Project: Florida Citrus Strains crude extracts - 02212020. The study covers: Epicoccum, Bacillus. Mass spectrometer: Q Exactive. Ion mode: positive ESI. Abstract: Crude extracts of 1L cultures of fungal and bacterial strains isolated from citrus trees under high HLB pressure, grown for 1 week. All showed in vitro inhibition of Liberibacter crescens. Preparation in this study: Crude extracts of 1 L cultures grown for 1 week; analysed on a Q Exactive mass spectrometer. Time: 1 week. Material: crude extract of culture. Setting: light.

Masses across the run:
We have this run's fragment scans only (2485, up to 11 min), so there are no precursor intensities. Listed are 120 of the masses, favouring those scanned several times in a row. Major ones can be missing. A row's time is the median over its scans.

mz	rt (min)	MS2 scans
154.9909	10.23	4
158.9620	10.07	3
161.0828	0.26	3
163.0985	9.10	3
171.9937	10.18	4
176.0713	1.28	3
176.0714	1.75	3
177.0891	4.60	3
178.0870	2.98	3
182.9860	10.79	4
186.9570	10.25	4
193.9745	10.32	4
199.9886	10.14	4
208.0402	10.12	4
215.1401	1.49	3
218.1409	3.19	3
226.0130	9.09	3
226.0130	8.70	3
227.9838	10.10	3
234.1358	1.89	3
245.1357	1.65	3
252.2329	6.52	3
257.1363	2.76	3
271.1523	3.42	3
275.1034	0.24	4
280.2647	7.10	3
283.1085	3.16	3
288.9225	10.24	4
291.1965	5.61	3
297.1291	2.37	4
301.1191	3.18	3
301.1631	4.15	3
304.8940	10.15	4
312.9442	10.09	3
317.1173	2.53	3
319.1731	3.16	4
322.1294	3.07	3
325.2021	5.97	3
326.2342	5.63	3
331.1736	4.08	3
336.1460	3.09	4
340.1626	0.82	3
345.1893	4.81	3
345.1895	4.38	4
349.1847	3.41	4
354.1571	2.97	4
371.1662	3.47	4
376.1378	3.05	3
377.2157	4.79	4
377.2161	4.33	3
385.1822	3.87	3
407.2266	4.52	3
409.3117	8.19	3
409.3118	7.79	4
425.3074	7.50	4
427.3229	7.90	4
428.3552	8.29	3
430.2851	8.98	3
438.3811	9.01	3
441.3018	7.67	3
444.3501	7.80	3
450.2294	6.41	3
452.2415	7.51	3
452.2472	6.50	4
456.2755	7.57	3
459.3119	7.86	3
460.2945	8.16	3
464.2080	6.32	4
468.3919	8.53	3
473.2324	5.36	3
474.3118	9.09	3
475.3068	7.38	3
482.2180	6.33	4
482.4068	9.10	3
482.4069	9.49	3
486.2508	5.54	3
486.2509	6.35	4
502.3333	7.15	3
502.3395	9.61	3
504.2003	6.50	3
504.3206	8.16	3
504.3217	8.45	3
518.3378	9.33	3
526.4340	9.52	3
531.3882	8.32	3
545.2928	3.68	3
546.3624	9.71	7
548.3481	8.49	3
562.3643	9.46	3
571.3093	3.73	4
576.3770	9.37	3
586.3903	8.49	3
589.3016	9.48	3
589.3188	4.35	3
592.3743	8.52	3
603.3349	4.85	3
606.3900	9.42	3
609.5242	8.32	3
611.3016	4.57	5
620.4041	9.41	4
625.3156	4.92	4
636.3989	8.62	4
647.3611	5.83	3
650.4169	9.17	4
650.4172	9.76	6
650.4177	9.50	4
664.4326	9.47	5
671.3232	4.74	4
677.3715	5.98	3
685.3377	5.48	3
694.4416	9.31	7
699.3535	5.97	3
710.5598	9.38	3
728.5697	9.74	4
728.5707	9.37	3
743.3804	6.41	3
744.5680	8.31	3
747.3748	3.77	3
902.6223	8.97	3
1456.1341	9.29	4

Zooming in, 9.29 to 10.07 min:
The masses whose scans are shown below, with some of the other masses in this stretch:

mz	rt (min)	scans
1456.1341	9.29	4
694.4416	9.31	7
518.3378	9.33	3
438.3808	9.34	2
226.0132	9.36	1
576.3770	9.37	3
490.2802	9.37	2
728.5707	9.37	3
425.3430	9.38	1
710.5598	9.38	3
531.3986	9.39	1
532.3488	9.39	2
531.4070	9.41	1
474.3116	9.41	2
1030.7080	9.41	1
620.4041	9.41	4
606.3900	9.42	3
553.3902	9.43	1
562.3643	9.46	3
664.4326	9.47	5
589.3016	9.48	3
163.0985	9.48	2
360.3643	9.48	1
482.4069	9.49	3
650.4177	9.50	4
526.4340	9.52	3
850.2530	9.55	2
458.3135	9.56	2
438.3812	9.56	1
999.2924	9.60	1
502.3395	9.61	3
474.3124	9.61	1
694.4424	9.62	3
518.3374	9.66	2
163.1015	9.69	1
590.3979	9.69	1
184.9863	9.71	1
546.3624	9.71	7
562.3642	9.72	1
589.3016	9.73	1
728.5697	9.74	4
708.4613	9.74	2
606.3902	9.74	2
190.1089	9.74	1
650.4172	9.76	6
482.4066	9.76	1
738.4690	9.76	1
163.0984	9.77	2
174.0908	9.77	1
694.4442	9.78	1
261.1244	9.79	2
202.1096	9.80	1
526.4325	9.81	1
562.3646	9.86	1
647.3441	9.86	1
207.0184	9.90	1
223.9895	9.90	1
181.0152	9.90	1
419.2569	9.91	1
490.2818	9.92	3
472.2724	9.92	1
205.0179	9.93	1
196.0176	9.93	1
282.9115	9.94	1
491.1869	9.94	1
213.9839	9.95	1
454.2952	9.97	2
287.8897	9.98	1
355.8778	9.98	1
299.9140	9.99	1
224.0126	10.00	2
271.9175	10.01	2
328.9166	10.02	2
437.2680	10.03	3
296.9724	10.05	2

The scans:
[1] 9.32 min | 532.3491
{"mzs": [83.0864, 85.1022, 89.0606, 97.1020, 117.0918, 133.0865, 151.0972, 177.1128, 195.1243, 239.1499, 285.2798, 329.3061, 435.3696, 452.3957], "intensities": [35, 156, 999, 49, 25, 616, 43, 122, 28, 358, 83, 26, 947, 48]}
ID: Fragments with one fitting formula: 133.0865 C6H13O3+, 89.0606 C4H9O2+, 85.1022 C6H13+. Commonly read as 133.0865 (polyethylene glycol unit), 89.0606 (polyethylene glycol unit), though other structures fit. Formula: undetermined. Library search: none.

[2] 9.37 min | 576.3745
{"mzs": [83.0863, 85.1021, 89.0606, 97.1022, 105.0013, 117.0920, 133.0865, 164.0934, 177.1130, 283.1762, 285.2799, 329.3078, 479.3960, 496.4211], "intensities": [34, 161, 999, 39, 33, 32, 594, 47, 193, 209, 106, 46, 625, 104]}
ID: Fragments with one fitting formula: 133.0865 C6H13O3+, 89.0606 C4H9O2+, 85.1021 C6H13+. Commonly read as 133.0865 (polyethylene glycol unit), 89.0606 (polyethylene glycol unit), though other structures fit. Ranked ion formulas (unconfirmed): C27H55NNaO10+ 0.13. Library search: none.

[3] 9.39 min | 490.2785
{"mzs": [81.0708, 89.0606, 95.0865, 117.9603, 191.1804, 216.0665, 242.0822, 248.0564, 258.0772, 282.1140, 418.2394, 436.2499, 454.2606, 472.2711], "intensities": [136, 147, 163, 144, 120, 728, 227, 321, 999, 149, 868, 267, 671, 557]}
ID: Fragments with one fitting formula: 95.0865 C7H11+, 89.0606 C4H9O2+, 81.0708 C6H9+. Formula: undetermined. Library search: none.

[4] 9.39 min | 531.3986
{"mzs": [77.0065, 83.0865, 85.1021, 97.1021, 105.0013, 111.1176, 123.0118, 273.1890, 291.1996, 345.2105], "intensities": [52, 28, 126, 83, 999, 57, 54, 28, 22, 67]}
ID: Fragments with one fitting formula: 111.1176 C8H15+, 97.1021 C7H13+, 85.1021 C6H13+. Formula: undetermined. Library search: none.

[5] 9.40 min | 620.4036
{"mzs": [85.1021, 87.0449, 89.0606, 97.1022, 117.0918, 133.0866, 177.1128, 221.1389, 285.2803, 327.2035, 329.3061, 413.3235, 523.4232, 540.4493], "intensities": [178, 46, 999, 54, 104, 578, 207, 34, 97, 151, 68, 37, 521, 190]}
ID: [M+NH4]+ of C28H58O11S; probably CCCCCCCCCCCCCCOCCOCCOCCOCCOCCOCCOCCOS(=O)(=O)O or a near isomer.
Peak assignments:
m/z 523.4232 C28H59O8+ loss of H3NO3S
m/z 329.3061 C20H41O3+
m/z 327.2035 C14H31O8+
m/z 285.2803 C18H37O2+
m/z 177.1128 C8H17O4+
m/z 133.0866 C6H13O3+
m/z 117.0918 C6H13O2+
m/z 97.1022 C7H13+
m/z 89.0606 C4H9O2+
m/z 87.0449 C4H7O2+
m/z 85.1021 C6H13+

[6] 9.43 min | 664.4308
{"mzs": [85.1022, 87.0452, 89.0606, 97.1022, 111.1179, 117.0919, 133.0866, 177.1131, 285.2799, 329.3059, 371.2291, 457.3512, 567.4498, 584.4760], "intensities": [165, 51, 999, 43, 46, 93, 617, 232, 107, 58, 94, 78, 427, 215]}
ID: Tentatively CCCCCCCCCCCCCCOCCOCCOCCOCCOCCOCCOCCOCCOS(=O)(=O)O or a related isomer (C30H62O12S, [M+NH4]+).
Peak assignments:
m/z 567.4498 C30H63O9+ loss of H3NO3S
m/z 371.2291 C16H35O9+
m/z 329.3059 C20H41O3+
m/z 285.2799 C18H37O2+
m/z 177.1131 C8H17O4+
m/z 133.0866 C6H13O3+
m/z 117.0919 C6H13O2+
m/z 111.1179 C8H15+
m/z 97.1022 C7H13+
m/z 89.0606 C4H9O2+
m/z 87.0452 C4H7O2+
m/z 85.1022 C6H13+

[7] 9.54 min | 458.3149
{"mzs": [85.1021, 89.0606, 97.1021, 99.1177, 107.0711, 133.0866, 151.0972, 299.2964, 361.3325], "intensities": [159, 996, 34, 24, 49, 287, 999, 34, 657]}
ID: [M+NH4]+ of C21H44O7S; probably 2-[2-(2-pentadecoxyethoxy)ethoxy]ethyl hydrogen sulfate, CCCCCCCCCCCCCCCOCCOCCOCCOS(=O)(=O)O or a near isomer.
Peak assignments:
m/z 361.3325 C21H45O4+ loss of H3NO3S
m/z 151.0972 C6H15O4+
m/z 133.0866 C6H13O3+
m/z 107.0711 C4H11O3+
m/z 89.0606 C4H9O2+
m/z 85.1021 C6H13+

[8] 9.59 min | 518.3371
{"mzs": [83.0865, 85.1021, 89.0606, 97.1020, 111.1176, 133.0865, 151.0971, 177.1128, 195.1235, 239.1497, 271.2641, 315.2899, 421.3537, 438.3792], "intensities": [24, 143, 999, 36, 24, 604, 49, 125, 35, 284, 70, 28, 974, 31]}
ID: [M+NH4]+ of C23H48O9S; probably CCCCCCCCCCCCCOCCOCCOCCOCCOCCOS(=O)(=O)O or a near isomer.
Peak assignments:
m/z 421.3537 C23H49O6+ loss of H3NO3S
m/z 271.2641 C17H35O2+
m/z 239.1497 C10H23O6+
m/z 177.1128 C8H17O4+
m/z 151.0971 C6H15O4+
m/z 133.0865 C6H13O3+
m/z 89.0606 C4H9O2+
m/z 85.1021 C6H13+

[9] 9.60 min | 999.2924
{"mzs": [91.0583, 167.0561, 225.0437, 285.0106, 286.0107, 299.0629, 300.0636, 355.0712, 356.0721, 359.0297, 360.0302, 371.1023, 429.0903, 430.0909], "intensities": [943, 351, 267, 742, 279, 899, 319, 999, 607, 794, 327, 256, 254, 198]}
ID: Reads as siloxane background ion.

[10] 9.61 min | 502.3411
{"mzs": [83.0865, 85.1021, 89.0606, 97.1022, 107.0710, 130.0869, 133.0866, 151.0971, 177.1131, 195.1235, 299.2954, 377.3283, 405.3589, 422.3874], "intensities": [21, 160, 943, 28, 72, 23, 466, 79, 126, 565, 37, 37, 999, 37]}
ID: Tentatively CCCCCCCCCCCCCCCOCCOCCOCCOCCOS(=O)(=O)O or a related isomer (C23H48O8S, [M+NH4]+).
Peak assignments:
m/z 405.3589 C23H49O5+ loss of H3NO3S
m/z 195.1235 C8H19O5+
m/z 177.1131 C8H17O4+
m/z 151.0971 C6H15O4+
m/z 133.0866 C6H13O3+
m/z 107.0710 C4H11O3+
m/z 89.0606 C4H9O2+
m/z 85.1021 C6H13+

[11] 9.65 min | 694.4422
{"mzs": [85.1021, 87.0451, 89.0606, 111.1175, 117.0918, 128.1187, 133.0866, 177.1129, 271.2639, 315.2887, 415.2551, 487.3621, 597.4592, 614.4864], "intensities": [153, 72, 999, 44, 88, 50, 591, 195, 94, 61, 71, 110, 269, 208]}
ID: Tentatively CCCCCCCCCCCCCOCCOCCOCCOCCOCCOCCOCCOCCOCCOS(=O)(=O)O or a related isomer (C31H64O13S, [M+NH4]+).
Structure candidates for C31H64O13S [M+NH4]+, most likely first:
0.35 CCCCCCCCCCCCCOCCOCCOCCOCCOCCOCCOCCOCCOCCOS(=O)(=O)O
0.65 other
Peak assignments:
m/z 597.4592 C31H65O10+ loss of H3NO3S
m/z 415.2551 C18H39O10+
m/z 271.2639 C17H35O2+
m/z 177.1129 C8H17O4+
m/z 133.0866 C6H13O3+
m/z 117.0918 C6H13O2+
m/z 111.1175 C8H15+
m/z 89.0606 C4H9O2+
m/z 87.0451 C4H7O2+
m/z 85.1021 C6H13+

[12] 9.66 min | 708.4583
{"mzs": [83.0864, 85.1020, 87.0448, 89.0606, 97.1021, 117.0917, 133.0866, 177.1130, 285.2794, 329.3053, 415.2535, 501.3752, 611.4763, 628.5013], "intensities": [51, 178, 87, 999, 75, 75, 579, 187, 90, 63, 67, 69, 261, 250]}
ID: C32H70NO13S+; most likely C32H66O13S as [M+NH4]+. No structure assigned. Likely class: Organic sulfuric acids and derivatives.
Structure candidates for C32H66O13S [M+NH4]+, most likely first:
0.50 CCCCCCCCCCCCCCOCCOCCOCCOCCOCCOCCOCCOCCOCCOS(=O)(=O)O
0.50 other
Peak assignments:
m/z 611.4763 C32H67O10+ loss of H3NO3S
m/z 285.2794 C18H37O2+
m/z 177.1130 C8H17O4+
m/z 133.0866 C6H13O3+
m/z 117.0917 C6H13O2+
m/z 97.1021 C7H13+
m/z 89.0606 C4H9O2+
m/z 87.0448 C4H7O2+
m/z 85.1020 C6H13+
m/z 83.0864 C6H11+

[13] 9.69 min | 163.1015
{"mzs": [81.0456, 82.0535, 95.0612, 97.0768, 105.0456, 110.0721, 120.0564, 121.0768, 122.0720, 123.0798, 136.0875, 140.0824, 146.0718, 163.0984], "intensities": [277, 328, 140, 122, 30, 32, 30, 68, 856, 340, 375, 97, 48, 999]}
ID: Formula: undetermined. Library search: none.

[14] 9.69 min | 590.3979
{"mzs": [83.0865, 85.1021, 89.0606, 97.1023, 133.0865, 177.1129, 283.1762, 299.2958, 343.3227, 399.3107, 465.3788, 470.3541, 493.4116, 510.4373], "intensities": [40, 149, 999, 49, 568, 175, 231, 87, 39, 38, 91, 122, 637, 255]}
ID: Best ion formula, uncertain: C27H60NO10S+.
Structure candidates for C27H56O10S [M+NH4]+, most likely first:
0.49 CCCCCCCCCCCCCCCOCCOCCOCCOCCOCCOCCOS(=O)(=O)O
0.51 other
Peak assignments:
m/z 493.4116 C27H57O7+ loss of H3NO3S
m/z 299.2958 C19H39O2+
m/z 283.1762 C12H27O7+
m/z 177.1129 C8H17O4+
m/z 133.0865 C6H13O3+
m/z 97.1023 C7H13+
m/z 89.0606 C4H9O2+
m/z 85.1021 C6H13+
m/z 83.0865 C6H11+

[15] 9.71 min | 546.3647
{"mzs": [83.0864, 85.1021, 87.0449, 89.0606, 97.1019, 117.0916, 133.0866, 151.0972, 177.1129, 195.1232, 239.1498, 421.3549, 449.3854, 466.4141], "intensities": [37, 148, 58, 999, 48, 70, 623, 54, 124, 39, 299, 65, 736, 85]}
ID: Fragments with one fitting formula: 133.0866 C6H13O3+, 117.0916 C6H13O2+, 89.0606 C4H9O2+, 87.0449 C4H7O2+, 85.1021 C6H13+. Commonly read as 133.0866 (polyethylene glycol unit), 89.0606 (polyethylene glycol unit), though other structures fit. Formula: undetermined. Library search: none.

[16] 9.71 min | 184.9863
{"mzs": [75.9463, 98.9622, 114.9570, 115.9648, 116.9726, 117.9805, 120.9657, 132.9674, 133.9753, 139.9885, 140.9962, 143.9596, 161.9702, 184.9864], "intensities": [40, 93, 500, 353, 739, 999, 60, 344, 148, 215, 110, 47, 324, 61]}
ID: Reads as inorganic or metal-containing ion.

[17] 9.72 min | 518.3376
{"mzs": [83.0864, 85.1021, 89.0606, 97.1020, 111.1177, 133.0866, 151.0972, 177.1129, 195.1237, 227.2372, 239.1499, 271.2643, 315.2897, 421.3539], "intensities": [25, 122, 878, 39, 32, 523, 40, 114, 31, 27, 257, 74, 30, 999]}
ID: [M+NH4]+ of C23H48O9S; probably CCCCCCCCCCCCCOCCOCCOCCOCCOCCOS(=O)(=O)O or a near isomer.
Peak assignments:
m/z 421.3539 C23H49O6+ loss of H3NO3S
m/z 271.2643 C17H35O2+
m/z 239.1499 C10H23O6+
m/z 177.1129 C8H17O4+
m/z 151.0972 C6H15O4+
m/z 133.0866 C6H13O3+
m/z 89.0606 C4H9O2+
m/z 85.1021 C6H13+

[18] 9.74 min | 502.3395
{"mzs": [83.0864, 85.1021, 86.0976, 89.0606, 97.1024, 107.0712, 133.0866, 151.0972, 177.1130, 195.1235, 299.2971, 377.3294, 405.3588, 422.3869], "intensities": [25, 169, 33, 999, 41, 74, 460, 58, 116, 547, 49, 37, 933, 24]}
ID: Tentatively CCCCCCCCCCCCCCCOCCOCCOCCOCCOS(=O)(=O)O or a related isomer (C23H48O8S, [M+NH4]+).
Peak assignments:
m/z 405.3588 C23H49O5+ loss of H3NO3S
m/z 299.2971 C19H39O2+
m/z 195.1235 C8H19O5+
m/z 177.1130 C8H17O4+
m/z 151.0972 C6H15O4+
m/z 133.0866 C6H13O3+
m/z 107.0712 C4H11O3+
m/z 97.1024 C7H13+
m/z 89.0606 C4H9O2+
m/z 85.1021 C6H13+

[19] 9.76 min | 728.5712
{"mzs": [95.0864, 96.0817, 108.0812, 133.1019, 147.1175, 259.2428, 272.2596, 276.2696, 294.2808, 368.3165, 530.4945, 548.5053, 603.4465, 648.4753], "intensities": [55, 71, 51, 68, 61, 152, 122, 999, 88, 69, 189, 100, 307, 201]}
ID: [M+H]+ of HexCer 35:2;O3, C41H77NO9.
Peak assignments:
m/z 548.5053 C35H66NO3+
m/z 530.4945 C35H64NO2+
m/z 368.3165 C22H42NO3+
m/z 294.2808 C19H36NO+
m/z 276.2696 C19H34N+
m/z 272.2596 C16H34NO2+
m/z 259.2428 C19H31+
m/z 147.1175 C11H15+
m/z 133.1019 C10H13+
m/z 108.0812 C7H10N+
m/z 96.0817 C6H10N+
m/z 95.0864 C7H11+

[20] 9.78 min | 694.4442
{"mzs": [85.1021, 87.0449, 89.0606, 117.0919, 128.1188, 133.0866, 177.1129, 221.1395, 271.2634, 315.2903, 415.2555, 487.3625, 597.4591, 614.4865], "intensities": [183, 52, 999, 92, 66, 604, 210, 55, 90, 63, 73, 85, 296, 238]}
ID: Tentatively CCCCCCCCCCCCCOCCOCCOCCOCCOCCOCCOCCOCCOCCOS(=O)(=O)O or a related isomer (C31H64O13S, [M+NH4]+).
Structure candidates for C31H64O13S [M+NH4]+, most likely first:
0.35 CCCCCCCCCCCCCOCCOCCOCCOCCOCCOCCOCCOCCOCCOS(=O)(=O)O
0.65 other
Peak assignments:
m/z 597.4591 C31H65O10+ loss of H3NO3S
m/z 415.2555 C18H39O10+
m/z 315.2903 C19H39O3+
m/z 221.1395 C10H21O5+
m/z 177.1129 C8H17O4+
m/z 133.0866 C6H13O3+
m/z 117.0919 C6H13O2+
m/z 89.0606 C4H9O2+
m/z 87.0449 C4H7O2+
m/z 85.1021 C6H13+

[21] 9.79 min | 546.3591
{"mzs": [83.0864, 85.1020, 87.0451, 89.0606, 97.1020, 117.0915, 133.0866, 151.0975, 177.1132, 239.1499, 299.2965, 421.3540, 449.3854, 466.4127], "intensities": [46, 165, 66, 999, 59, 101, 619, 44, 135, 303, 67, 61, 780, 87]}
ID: Fragments with one fitting formula: 133.0866 C6H13O3+, 117.0915 C6H13O2+, 97.1020 C7H13+, 89.0606 C4H9O2+, 87.0451 C4H7O2+, 85.1020 C6H13+. Commonly read as 133.0866 (polyethylene glycol unit), 89.0606 (polyethylene glycol unit), though other structures fit. Ranked ion formulas (unconfirmed): C28H53NO7P+ 0.26. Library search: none.

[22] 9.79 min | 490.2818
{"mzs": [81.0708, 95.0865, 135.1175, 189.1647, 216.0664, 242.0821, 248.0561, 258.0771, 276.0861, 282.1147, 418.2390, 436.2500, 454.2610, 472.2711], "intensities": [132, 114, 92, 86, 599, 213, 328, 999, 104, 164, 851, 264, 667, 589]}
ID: The ion is C27H40NO7+.
Peak assignments:
m/z 472.2711 C27H38NO6+ loss of H2O
m/z 454.2610 C27H36NO5+ loss of 2 H2O
m/z 436.2500 C27H34NO4+ loss of 3 H2O
m/z 418.2390 C27H32NO3+
m/z 258.0771 C14H12NO4+
m/z 248.0561 C12H10NO5+
m/z 242.0821 C14H12NO3+
m/z 216.0664 C12H10NO3+
m/z 189.1647 C14H21+
m/z 135.1175 C10H15+
m/z 95.0865 C7H11+
m/z 81.0708 C6H9+

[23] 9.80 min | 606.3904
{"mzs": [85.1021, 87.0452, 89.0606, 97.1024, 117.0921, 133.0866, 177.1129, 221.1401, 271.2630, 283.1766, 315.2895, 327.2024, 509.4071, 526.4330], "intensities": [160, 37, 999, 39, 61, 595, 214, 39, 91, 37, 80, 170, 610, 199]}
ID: C27H60NO11S+; most likely C27H56O11S as [M+NH4]+. No structure assigned.
Structure candidates for C27H56O11S [M+NH4]+, most likely first:
0.47 CCCCCCCCCCCCCOCCOCCOCCOCCOCCOCCOCCOS(=O)(=O)O
0.53 other
Peak assignments:
m/z 509.4071 C27H57O8+ loss of H3NO3S
m/z 327.2024 C14H31O8+
m/z 177.1129 C8H17O4+
m/z 133.0866 C6H13O3+
m/z 117.0921 C6H13O2+
m/z 89.0606 C4H9O2+
m/z 85.1021 C6H13+

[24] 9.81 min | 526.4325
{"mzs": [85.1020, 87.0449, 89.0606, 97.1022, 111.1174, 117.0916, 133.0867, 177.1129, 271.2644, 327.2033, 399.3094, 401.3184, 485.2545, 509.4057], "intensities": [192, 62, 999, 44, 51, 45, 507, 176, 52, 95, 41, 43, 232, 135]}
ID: C27H60NO8+; most likely C27H56O8 as [M+NH4]+. No structure assigned.
Structure candidates for C27H56O8 [M+NH4]+, most likely first:
0.19 CCCCCCCCCCCCCOCCOCCOCCOCCOCCOCCOCCO
0.10 CCCCCCCCCCCC(C)OCCOCCOCCOCCOCCOCCOCCO (in silico)
0.71 other
Peak assignments:
m/z 509.4057 C27H57O8+ loss of NH3
m/z 327.2033 C14H31O8+
m/z 271.2644 C17H35O2+
m/z 117.0916 C6H13O2+
m/z 111.1174 C8H15+
m/z 97.1022 C7H13+
m/z 87.0449 C4H7O2+
m/z 85.1020 C6H13+

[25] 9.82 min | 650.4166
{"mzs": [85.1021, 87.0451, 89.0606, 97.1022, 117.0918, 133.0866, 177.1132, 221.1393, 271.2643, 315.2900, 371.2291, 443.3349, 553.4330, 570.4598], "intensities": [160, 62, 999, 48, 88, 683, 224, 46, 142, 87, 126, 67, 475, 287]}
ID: Tentatively CCCCCCCCCCCCCOCCOCCOCCOCCOCCOCCOCCOCCOS(=O)(=O)O or a related isomer (C29H60O12S, [M+NH4]+).
Structure candidates for C29H60O12S [M+NH4]+, most likely first:
0.40 CCCCCCCCCCCCCOCCOCCOCCOCCOCCOCCOCCOCCOS(=O)(=O)O
0.60 other
Peak assignments:
m/z 553.4330 C29H61O9+ loss of H3NO3S
m/z 371.2291 C16H35O9+
m/z 315.2900 C19H39O3+
m/z 271.2643 C17H35O2+
m/z 221.1393 C10H21O5+
m/z 177.1132 C8H17O4+
m/z 133.0866 C6H13O3+
m/z 117.0918 C6H13O2+
m/z 97.1022 C7H13+
m/z 89.0606 C4H9O2+
m/z 87.0451 C4H7O2+
m/z 85.1021 C6H13+

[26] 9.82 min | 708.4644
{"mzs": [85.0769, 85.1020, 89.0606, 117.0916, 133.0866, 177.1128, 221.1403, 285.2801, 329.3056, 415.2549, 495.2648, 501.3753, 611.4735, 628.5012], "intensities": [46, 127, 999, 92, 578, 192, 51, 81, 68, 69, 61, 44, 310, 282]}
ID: Fragments with one fitting formula: 133.0866 C6H13O3+, 117.0916 C6H13O2+, 89.0606 C4H9O2+, 85.1020 C6H13+. Commonly read as 133.0866 (polyethylene glycol unit), 89.0606 (polyethylene glycol unit), though other structures fit. Formula: undetermined. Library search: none.

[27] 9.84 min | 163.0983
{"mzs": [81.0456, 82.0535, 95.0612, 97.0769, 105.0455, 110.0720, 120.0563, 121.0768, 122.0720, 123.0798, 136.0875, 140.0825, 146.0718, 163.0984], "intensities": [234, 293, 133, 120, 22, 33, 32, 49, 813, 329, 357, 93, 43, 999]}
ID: The ion is C8H11N4+.
Peak assignments:
m/z 163.0984 precursor
m/z 146.0718 C8H8N3+ loss of NH3
m/z 136.0875 C7H10N3+ loss of HCN
m/z 123.0798 C6H9N3+•
m/z 122.0720 C6H8N3+ loss of C2H3N
m/z 121.0768 C7H9N2+ loss of CH2N2
m/z 110.0720 C5H8N3+ loss of C3H3N
m/z 97.0769 C5H9N2+ loss of C3H2N2
m/z 95.0612 C5H7N2+ loss of C3H4N2
m/z 81.0456 C4H5N2+ loss of C4H6N2

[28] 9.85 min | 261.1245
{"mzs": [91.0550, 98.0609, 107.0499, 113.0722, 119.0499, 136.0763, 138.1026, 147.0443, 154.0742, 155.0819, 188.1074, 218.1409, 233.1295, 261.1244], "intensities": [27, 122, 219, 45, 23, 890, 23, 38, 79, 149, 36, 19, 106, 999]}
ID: Formula C14H16N2O3, ion [M+H]+. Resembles cyclo(tyrosyl-prolyl) (O=C1NC(Cc2ccc(O)cc2)C(=O)N2CCCC12) but not peak for peak; possibly an isomer.
Peak assignments:
m/z 261.1244 precursor
m/z 233.1295 C13H17N2O2+ loss of CO
m/z 188.1074 C12H14NO+ loss of C2H3NO2
m/z 155.0819 C7H11N2O2+
m/z 147.0443 C9H7O2+
m/z 136.0763 C8H10NO+
m/z 119.0499 C8H7O+
m/z 113.0722 C5H9N2O+
m/z 107.0499 C7H7O+
m/z 98.0609 C5H8NO+

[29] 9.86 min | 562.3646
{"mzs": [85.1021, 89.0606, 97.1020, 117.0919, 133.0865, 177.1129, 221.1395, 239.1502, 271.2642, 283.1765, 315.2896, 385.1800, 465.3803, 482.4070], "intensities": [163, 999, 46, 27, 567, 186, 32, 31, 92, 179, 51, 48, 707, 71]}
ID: C25H56NO10S+; most likely C25H52O10S as [M+NH4]+. No structure assigned. Likely class: Organic sulfuric acids and derivatives.
Structure candidates for C25H52O10S [M+NH4]+, most likely first:
0.47 CCCCCCCCCCCCCOCCOCCOCCOCCOCCOCCOS(=O)(=O)O
0.53 other
Peak assignments:
m/z 465.3803 C25H53O7+ loss of H3NO3S
m/z 283.1765 C12H27O7+
m/z 271.2642 C17H35O2+
m/z 177.1129 C8H17O4+
m/z 133.0865 C6H13O3+
m/z 97.1020 C7H13+
m/z 89.0606 C4H9O2+
m/z 85.1021 C6H13+

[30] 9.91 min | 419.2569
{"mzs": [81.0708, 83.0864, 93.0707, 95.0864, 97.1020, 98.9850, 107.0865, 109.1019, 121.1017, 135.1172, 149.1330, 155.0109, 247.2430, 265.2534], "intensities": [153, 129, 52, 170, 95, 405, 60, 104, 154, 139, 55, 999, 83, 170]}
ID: Tentatively CPA(18:1(9Z)/0:0), CCCCCCCCC=CCCCCCCCC(=O)OCC1COP(=O)(O)O1 or a related isomer (C21H39O6P, [M+H]+).
Peak assignments:
m/z 265.2534 C18H33O+
m/z 247.2430 C18H31+
m/z 155.0109 C3H8O5P+
m/z 149.1330 C11H17+
m/z 135.1172 C10H15+
m/z 121.1017 C9H13+
m/z 109.1019 C8H13+
m/z 107.0865 C8H11+
m/z 98.9850 H4O4P+
m/z 97.1020 C7H13+
m/z 95.0864 C7H11+
m/z 93.0707 C7H9+
m/z 83.0864 C6H11+
m/z 81.0708 C6H9+

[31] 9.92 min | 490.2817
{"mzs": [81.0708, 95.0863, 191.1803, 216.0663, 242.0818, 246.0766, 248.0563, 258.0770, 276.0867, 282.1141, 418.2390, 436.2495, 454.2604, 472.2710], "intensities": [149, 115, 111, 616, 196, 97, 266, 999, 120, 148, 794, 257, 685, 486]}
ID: The ion is C27H40NO7+.
Peak assignments:
m/z 472.2710 C27H38NO6+ loss of H2O
m/z 454.2604 C27H36NO5+ loss of 2 H2O
m/z 436.2495 C27H34NO4+ loss of 3 H2O
m/z 418.2390 C27H32NO3+
m/z 258.0770 C14H12NO4+
m/z 248.0563 C12H10NO5+
m/z 246.0766 C13H12NO4+
m/z 242.0818 C14H12NO3+
m/z 216.0663 C12H10NO3+
m/z 191.1803 C14H23+
m/z 95.0863 C7H11+
m/z 81.0708 C6H9+

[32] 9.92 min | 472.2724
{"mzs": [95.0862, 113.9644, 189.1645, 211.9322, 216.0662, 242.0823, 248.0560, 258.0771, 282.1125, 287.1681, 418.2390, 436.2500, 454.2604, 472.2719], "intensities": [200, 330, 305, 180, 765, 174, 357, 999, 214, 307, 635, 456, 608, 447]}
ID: C27H38NO6+; most likely C27H37NO6 as [M+H]+. No structure assigned.
Peak assignments:
m/z 472.2719 precursor
m/z 454.2604 C27H36NO5+ loss of H2O
m/z 436.2500 C27H34NO4+ loss of 2 H2O
m/z 418.2390 C27H32NO3+ loss of 3 H2O
m/z 282.1125 C14H18O6+•
m/z 258.0771 C14H12NO4+
m/z 248.0560 C12H10NO5+
m/z 242.0823 C14H12NO3+
m/z 216.0662 C12H10NO3+
m/z 189.1645 C14H21+
m/z 95.0862 C7H11+

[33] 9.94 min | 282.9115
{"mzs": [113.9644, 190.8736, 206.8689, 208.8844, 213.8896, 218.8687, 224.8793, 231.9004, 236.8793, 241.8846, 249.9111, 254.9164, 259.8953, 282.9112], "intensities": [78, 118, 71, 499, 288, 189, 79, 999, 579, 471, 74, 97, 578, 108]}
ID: Reads as inorganic or metal-containing ion.

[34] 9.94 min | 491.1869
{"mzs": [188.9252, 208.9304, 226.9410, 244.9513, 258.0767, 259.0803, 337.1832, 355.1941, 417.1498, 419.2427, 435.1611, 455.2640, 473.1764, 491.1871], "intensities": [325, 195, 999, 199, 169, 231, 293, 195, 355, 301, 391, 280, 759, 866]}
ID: Neutral losses: H2O to 473.1764. Formula: undetermined. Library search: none.

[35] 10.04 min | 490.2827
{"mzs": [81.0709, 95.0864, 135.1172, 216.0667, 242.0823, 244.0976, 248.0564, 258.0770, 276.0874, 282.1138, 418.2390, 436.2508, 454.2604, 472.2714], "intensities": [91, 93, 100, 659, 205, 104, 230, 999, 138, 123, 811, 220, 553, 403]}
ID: The ion is C27H40NO7+.
Peak assignments:
m/z 472.2714 C27H38NO6+ loss of H2O
m/z 454.2604 C27H36NO5+ loss of 2 H2O
m/z 436.2508 C27H34NO4+ loss of 3 H2O
m/z 418.2390 C27H32NO3+
m/z 276.0874 C14H14NO5+
m/z 258.0770 C14H12NO4+
m/z 248.0564 C12H10NO5+
m/z 244.0976 C14H14NO3+
m/z 242.0823 C14H12NO3+
m/z 216.0667 C12H10NO3+
m/z 135.1172 C10H15+
m/z 95.0864 C7H11+
m/z 81.0709 C6H9+

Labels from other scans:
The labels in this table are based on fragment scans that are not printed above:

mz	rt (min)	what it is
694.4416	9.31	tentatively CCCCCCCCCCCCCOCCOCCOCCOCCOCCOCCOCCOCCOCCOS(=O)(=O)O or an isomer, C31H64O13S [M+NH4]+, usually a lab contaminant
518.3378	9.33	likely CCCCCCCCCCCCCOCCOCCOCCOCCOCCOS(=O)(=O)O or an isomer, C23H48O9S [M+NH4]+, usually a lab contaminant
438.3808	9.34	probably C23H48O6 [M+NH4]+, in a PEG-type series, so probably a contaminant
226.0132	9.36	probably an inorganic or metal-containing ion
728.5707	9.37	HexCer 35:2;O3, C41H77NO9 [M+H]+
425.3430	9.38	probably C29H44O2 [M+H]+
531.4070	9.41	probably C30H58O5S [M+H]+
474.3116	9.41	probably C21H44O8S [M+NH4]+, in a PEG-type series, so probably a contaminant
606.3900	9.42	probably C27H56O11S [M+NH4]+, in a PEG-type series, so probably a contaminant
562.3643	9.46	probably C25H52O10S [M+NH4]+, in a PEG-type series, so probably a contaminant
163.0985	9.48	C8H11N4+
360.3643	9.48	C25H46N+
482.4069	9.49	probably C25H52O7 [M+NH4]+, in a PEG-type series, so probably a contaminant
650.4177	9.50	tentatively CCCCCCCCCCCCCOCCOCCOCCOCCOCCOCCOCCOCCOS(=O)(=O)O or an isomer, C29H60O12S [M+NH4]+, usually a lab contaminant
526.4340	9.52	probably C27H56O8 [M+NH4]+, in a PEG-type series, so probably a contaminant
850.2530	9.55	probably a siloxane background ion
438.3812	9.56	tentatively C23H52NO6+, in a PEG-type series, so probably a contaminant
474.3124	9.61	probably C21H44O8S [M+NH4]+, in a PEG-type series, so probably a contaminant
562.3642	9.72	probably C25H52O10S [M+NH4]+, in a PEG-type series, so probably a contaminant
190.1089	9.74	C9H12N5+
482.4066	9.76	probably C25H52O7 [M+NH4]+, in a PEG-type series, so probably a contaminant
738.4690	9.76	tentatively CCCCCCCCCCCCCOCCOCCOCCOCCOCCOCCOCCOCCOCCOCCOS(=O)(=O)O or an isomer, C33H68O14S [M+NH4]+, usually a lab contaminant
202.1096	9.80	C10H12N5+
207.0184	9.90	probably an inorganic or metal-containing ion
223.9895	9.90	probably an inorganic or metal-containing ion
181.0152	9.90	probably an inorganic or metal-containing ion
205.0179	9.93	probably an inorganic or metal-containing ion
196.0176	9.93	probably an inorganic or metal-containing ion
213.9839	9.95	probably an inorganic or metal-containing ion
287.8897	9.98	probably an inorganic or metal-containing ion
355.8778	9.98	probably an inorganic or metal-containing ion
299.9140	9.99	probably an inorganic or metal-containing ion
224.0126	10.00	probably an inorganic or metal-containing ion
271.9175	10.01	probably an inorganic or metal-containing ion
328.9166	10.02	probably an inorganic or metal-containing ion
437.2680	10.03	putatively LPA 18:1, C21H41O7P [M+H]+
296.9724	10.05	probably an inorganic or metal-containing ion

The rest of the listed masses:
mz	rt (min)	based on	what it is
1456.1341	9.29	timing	probably [2M+H]+ of the molecule that gives 728.5707 (HexCer 35:2;O3)
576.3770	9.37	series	probably a PEG-type polymer or detergent, in a series with steps of C2H4O
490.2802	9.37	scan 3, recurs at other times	unknown (perhaps background, or a peak's tail)
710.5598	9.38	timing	probably [M+H-H2O]+ of the molecule that gives 728.5707 (HexCer 35:2;O3)
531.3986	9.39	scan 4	unknown
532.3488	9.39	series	probably a PEG-type polymer or detergent, in a series with steps of C2H4O
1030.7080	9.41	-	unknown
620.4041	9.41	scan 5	likely CCCCCCCCCCCCCCOCCOCCOCCOCCOCCOCCOCCOS(=O)(=O)O or an isomer, C28H58O11S [M+NH4]+, usually a lab contaminant
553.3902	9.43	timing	probably [M+Na]+ of the molecule that gives 531.4070 (C30H58O5S)
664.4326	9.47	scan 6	tentatively CCCCCCCCCCCCCCOCCOCCOCCOCCOCCOCCOCCOCCOS(=O)(=O)O or an isomer, C30H62O12S [M+NH4]+, usually a lab contaminant
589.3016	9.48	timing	probably [M+2Na-H]+ of the molecule that gives 562.3643 (C25H52O10S), in a PEG-type series, so probably a contaminant
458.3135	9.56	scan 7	likely 2-[2-(2-pentadecoxyethoxy)ethoxy]ethyl hydrogen sulfate or an isomer, C21H44O7S [M+NH4]+, usually a lab contaminant
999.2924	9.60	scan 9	probably a siloxane background ion
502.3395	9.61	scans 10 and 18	tentatively CCCCCCCCCCCCCCCOCCOCCOCCOCCOS(=O)(=O)O or an isomer, C23H48O8S [M+NH4]+, usually a lab contaminant
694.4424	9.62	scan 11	tentatively CCCCCCCCCCCCCOCCOCCOCCOCCOCCOCCOCCOCCOCCOS(=O)(=O)O or an isomer, C31H64O13S [M+NH4]+, usually a lab contaminant
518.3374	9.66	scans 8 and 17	likely CCCCCCCCCCCCCOCCOCCOCCOCCOCCOS(=O)(=O)O or an isomer, C23H48O9S [M+NH4]+, usually a lab contaminant
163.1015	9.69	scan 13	unknown
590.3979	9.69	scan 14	tentatively C27H60NO10S+
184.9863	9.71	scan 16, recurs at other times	probably an inorganic or metal-containing ion (perhaps background, or a peak's tail)
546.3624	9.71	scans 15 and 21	unknown
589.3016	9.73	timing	probably [M+2Na-H]+ of the molecule that gives 562.3642 (C25H52O10S), in a PEG-type series, so probably a contaminant
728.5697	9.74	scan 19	HexCer 35:2;O3, C41H77NO9 [M+H]+
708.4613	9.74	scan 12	probably C32H66O13S [M+NH4]+, in a PEG-type series, so probably a contaminant
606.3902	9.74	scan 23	probably C27H56O11S [M+NH4]+, in a PEG-type series, so probably a contaminant
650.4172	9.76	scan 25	tentatively CCCCCCCCCCCCCOCCOCCOCCOCCOCCOCCOCCOCCOS(=O)(=O)O or an isomer, C29H60O12S [M+NH4]+, usually a lab contaminant
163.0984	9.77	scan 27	C8H11N4+
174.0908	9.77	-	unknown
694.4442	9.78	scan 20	tentatively CCCCCCCCCCCCCOCCOCCOCCOCCOCCOCCOCCOCCOCCOS(=O)(=O)O or an isomer, C31H64O13S [M+NH4]+, usually a lab contaminant
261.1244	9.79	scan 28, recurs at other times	tentatively cyclo(tyrosyl-prolyl) or an isomer, C14H16N2O3 [M+H]+ (perhaps background, or a peak's tail)
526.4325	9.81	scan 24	probably C27H56O8 [M+NH4]+, in a PEG-type series, so probably a contaminant
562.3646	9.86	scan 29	probably C25H52O10S [M+NH4]+, in a PEG-type series, so probably a contaminant
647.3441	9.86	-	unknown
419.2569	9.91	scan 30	tentatively CPA(18:1(9Z)/0:0) or an isomer, C21H39O6P [M+H]+
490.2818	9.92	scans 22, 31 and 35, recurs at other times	C27H40NO7+ (perhaps background, or a peak's tail)
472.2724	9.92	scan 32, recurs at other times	probably C27H37NO6 [M+H]+ (perhaps background, or a peak's tail)
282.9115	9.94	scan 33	probably an inorganic or metal-containing ion
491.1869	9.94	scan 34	unknown
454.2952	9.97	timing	probably [M+NH4]+ of the molecule that gives 437.2680 (putatively LPA 18:1)

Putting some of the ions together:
- At 9.37 min, 3 masses probably come from one molecule, HexCer 35:2;O3 (C41H77NO9): 728.5707 [M+H]+, 710.5598 [M+H-H2O]+ and 1456.1341 [2M+H]+.
- At 9.41 min, 2 masses probably come from one molecule, C30H58O5S: 531.4070 [M+H]+ and 553.3902 [M+Na]+.
- At 9.46 min, 2 masses probably come from one molecule, C25H52O10S, in a PEG-type series, so probably a contaminant: 562.3643 [M+NH4]+ and 589.3016 [M+2Na-H]+.
- At 9.72 min, 2 masses probably come from one molecule, C25H52O10S, in a PEG-type series, so probably a contaminant: 562.3642 [M+NH4]+ and 589.3016 [M+2Na-H]+.
- At 10.03 min, 2 masses probably come from one molecule, putatively LPA 18:1 (C21H41O7P): 437.2680 [M+H]+ and 454.2952 [M+NH4]+.